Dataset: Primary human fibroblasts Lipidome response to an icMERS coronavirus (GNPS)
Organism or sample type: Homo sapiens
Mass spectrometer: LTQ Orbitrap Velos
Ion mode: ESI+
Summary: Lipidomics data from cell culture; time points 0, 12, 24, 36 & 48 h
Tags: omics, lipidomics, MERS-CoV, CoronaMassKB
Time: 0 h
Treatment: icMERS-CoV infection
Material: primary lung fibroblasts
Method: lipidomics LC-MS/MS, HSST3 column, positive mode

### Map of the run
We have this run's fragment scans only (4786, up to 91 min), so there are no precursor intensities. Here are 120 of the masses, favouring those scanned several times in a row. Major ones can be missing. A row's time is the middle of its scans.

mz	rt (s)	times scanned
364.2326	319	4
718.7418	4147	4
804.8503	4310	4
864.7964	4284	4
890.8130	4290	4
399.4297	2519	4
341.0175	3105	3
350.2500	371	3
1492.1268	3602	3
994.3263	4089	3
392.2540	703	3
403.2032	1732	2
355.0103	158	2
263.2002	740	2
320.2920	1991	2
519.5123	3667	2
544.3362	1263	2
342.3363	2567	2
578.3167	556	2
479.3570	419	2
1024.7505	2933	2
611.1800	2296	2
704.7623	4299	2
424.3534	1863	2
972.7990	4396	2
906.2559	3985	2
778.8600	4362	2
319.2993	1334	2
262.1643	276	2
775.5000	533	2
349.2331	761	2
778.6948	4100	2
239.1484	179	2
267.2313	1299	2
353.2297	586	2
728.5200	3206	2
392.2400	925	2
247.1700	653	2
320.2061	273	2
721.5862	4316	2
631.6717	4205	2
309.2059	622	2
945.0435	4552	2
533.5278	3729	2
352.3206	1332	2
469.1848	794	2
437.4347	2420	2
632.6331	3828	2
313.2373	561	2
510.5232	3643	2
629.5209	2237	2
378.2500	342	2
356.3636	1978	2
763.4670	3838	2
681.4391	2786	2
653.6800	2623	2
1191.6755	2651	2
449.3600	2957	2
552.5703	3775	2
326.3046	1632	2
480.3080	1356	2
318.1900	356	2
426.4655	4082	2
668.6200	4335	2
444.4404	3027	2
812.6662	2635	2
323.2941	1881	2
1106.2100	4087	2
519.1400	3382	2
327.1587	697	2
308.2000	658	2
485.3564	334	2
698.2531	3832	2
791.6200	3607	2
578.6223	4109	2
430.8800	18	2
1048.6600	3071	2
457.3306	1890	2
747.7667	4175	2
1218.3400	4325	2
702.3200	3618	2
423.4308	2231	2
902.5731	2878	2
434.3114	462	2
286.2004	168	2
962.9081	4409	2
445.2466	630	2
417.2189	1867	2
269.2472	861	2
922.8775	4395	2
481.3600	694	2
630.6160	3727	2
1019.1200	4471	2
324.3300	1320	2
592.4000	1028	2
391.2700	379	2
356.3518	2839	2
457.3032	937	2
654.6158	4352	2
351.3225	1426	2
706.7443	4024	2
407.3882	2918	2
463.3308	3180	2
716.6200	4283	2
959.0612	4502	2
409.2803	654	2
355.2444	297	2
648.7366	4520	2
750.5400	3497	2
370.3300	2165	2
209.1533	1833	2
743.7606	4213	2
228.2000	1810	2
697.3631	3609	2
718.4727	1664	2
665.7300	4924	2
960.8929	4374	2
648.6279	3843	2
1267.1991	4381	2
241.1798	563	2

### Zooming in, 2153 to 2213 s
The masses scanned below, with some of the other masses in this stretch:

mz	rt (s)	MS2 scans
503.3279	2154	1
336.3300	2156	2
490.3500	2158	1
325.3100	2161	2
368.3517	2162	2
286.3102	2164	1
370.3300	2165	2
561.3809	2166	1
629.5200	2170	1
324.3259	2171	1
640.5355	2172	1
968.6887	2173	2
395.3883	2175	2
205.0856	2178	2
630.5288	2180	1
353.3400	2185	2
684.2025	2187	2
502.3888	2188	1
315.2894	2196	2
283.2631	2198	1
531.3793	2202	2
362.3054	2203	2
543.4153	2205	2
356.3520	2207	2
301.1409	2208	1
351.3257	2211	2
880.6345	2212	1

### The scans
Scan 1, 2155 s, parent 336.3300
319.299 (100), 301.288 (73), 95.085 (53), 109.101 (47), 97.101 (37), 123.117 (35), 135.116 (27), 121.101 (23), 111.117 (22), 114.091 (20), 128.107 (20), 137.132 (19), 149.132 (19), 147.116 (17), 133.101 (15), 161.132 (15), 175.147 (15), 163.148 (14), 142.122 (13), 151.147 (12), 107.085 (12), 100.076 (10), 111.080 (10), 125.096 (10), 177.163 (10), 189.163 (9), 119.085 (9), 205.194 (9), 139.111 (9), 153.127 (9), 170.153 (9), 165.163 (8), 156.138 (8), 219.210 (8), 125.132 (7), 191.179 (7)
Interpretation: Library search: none. No confident formula. Low-mass fragments fit 135.116 C10H15+, 123.117 C9H15+, 109.101 C8H13+, 97.101 C7H13+, 95.085 C7H11+.

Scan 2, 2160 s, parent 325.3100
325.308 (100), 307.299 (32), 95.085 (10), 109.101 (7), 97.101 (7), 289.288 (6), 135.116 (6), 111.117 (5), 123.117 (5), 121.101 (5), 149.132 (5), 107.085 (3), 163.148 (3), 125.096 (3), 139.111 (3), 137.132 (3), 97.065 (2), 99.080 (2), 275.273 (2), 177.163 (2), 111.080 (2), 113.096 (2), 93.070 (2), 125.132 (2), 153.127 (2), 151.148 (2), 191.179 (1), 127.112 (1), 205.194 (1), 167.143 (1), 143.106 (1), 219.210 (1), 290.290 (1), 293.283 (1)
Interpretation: Fragment formulas: 307.299 C21H39O+, 109.101 C8H13+, 95.085 C7H11+. Likely formula C21H40O2 ([M+H]+, ion C21H41O2+). Estimated probability 0.94. Likely class: Fatty Acyls.

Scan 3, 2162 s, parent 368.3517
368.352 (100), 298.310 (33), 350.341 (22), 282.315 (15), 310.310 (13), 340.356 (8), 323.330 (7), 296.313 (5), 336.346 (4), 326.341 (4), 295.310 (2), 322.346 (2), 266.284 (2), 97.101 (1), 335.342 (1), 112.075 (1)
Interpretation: Tentative composition C23H46NO2+. This scan alone may not settle the call. Estimated probability 0.85.

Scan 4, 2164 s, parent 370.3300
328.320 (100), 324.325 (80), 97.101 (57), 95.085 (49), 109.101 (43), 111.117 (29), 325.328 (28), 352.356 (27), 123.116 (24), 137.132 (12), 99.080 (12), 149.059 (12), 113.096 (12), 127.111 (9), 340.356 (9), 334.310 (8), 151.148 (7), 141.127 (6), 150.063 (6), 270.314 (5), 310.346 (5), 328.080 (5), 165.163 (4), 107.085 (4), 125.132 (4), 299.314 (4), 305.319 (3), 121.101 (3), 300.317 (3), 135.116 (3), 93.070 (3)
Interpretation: Fragments: 328.320 C20H42NO2+, 324.325 C21H42NO+. Likely formula C22H43NO3 ([M+H]+, ion C22H44NO3+). Estimated probability 0.91.

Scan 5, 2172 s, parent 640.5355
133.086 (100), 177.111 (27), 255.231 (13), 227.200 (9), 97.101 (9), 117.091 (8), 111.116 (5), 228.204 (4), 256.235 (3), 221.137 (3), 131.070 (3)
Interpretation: Assigned ions: 255.231 C16H31O2+, 227.200 C14H27O2+, 117.091 C6H13O2+, 97.101 C7H13+. [M+NH4]+ of C34H70O9; a weak lead is CCCCCCCCCCCCCCCCCCOCCOCCOCCOCCOCCOCCOCCOCCO or something close to it. Estimated probability 0.51.
Chance of each structure for C34H70O9 [M+NH4]+:
- CCCCCCCCCCCCCCCCCCOCCOCCOCCOCCOCCOCCOCCOCCO 39%
- other 61%

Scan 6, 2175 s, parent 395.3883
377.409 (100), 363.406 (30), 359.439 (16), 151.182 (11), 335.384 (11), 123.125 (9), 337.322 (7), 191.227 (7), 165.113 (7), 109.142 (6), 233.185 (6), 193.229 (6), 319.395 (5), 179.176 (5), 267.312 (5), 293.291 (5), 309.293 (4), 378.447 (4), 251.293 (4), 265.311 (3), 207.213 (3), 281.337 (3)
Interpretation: The ion is C26H51O2+. This scan alone may not settle the call. Some main peaks are unassigned, so the spectrum may be mixed.

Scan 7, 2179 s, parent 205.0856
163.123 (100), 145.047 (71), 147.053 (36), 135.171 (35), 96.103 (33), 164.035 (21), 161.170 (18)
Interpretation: The ion is C12H13O3+. This scan alone may not settle the call. Some main peaks are unassigned, so the spectrum may be mixed.

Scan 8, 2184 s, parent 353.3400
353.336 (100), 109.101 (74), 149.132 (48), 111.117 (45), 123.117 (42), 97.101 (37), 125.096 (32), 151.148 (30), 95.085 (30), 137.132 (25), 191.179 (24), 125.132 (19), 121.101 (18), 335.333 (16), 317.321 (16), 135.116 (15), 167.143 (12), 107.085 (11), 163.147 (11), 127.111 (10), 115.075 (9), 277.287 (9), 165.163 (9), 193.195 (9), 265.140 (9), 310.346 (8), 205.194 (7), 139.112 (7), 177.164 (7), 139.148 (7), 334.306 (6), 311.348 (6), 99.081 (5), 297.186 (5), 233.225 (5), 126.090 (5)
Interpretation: Likely formula C23H44O2 ([M+H]+, ion C23H45O2+). Estimated probability 0.90.

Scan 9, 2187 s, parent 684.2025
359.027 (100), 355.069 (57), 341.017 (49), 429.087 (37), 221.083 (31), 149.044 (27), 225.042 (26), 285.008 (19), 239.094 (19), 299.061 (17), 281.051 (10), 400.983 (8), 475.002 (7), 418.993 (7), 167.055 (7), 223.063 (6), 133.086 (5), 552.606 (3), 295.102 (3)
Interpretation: Likely siloxane background ion. Estimated probability 0.95.

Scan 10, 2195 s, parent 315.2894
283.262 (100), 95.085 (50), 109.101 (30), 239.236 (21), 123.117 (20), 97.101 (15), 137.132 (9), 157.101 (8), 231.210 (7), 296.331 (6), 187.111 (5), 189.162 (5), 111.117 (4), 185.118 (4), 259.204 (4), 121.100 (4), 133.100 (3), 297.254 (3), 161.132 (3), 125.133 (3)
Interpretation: Assigned product ions: 283.262 C18H35O2+, 239.236 C16H31O+, 109.101 C8H13+, 95.085 C7H11+. [M+H]+ of C19H38O3; a weak lead is 2-methoxyethyl hexadecanoate, CCCCCCCCCCCCCCCC(=O)OCCOC or something close to it. Estimated probability 0.50.
Chance of each structure for C19H38O3 [M+H]+:
- 2-methoxyethyl hexadecanoate, CCCCCCCCCCCCCCCC(=O)OCCOC 18%
- other 82%

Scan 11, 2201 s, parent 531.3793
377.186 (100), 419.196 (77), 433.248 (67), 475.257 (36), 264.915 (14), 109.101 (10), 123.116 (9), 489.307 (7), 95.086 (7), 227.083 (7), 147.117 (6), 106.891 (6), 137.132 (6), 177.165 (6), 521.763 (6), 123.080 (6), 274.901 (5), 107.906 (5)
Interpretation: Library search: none. No confident formula. Low-mass fragments fit 147.117 C11H15+, 137.132 C10H17+, 109.101 C8H13+, 95.086 C7H11+.

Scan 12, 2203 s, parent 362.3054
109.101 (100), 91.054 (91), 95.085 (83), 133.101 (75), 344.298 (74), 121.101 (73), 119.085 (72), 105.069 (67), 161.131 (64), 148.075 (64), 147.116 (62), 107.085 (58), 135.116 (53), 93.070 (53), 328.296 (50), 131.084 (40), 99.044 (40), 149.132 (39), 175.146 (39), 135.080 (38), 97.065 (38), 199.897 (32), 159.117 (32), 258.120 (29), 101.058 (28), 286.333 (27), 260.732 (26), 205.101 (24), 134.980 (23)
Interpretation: Assigned ions: 109.101 C8H13+, 95.085 C7H11+, 91.054 C7H7+. The ion is C23H40NO2+. Estimated probability 0.93.

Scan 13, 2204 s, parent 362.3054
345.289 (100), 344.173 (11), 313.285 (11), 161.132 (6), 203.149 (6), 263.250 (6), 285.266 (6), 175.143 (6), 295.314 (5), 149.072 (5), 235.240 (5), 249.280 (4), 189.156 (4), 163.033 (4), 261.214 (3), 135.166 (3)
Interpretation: The ion is C23H40NO2+. This scan alone may not settle the call. Some main peaks are unassigned, so the spectrum may be mixed.

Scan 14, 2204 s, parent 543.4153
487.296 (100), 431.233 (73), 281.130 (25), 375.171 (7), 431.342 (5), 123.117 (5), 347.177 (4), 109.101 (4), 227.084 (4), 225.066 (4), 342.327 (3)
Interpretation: Tentative composition C33H55N2O4+. This scan alone may not settle the call. Some main peaks are unassigned, so the spectrum may be mixed.

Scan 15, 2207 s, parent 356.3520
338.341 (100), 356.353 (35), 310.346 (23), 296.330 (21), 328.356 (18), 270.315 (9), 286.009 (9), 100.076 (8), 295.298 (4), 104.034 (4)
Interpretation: Assigned product ions: 338.341 C22H44NO+, 310.346 C21H44N+, 296.330 C20H42N+. Likely formula C22H45NO2 ([M+H]+, ion C22H46NO2+). Estimated probability 0.97.

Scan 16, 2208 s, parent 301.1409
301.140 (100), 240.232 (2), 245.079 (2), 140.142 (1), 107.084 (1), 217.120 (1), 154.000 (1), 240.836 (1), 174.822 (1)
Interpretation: The ion is C16H22NaO4+. This ion alone may not settle the call.

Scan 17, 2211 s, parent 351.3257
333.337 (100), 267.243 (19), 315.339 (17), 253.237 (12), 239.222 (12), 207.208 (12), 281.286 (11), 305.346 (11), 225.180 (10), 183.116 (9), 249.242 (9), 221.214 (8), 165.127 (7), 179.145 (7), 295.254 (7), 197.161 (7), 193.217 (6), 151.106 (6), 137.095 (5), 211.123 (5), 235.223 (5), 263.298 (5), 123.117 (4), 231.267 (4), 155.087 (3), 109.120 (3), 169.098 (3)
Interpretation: The ion is C23H43O2+. This scan alone may not settle the call. Some main peaks are unassigned, so the spectrum may be mixed.

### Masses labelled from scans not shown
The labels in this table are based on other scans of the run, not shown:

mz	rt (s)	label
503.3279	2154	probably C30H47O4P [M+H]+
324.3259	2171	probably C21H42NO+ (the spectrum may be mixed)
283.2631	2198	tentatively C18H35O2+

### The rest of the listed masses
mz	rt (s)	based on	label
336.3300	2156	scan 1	unknown
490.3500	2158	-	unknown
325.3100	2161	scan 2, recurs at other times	probably C21H40O2 [M+H]+ (perhaps background, or a peak's tail)
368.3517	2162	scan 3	tentatively C23H46NO2+
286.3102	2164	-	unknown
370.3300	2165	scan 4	probably C22H43NO3 [M+H]+
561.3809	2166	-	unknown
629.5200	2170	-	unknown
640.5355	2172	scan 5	tentatively CCCCCCCCCCCCCCCCCCOCCOCCOCCOCCOCCOCCOCCOCCO or an isomer, C34H70O9 [M+NH4]+, usually a lab contaminant
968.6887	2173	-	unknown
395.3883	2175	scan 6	probably C26H51O2+ (the spectrum may be mixed)
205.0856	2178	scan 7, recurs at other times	probably C12H13O3+ (the spectrum may be mixed) (perhaps background, or a peak's tail)
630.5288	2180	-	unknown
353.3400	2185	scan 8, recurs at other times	probably C23H44O2 [M+H]+ (perhaps background, or a peak's tail)
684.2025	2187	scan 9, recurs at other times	probably a siloxane background ion (perhaps background, or a peak's tail)
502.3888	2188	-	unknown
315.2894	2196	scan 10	tentatively 2-methoxyethyl hexadecanoate or an isomer, C19H38O3 [M+H]+, usually a lab contaminant
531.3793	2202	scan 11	unknown
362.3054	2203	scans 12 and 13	C23H40NO2+
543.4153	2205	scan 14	tentatively C33H55N2O4+ (the spectrum may be mixed)
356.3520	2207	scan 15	probably C22H45NO2 [M+H]+
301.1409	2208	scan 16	probably C16H22NaO4+
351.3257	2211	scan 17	probably C23H43O2+ (the spectrum may be mixed)
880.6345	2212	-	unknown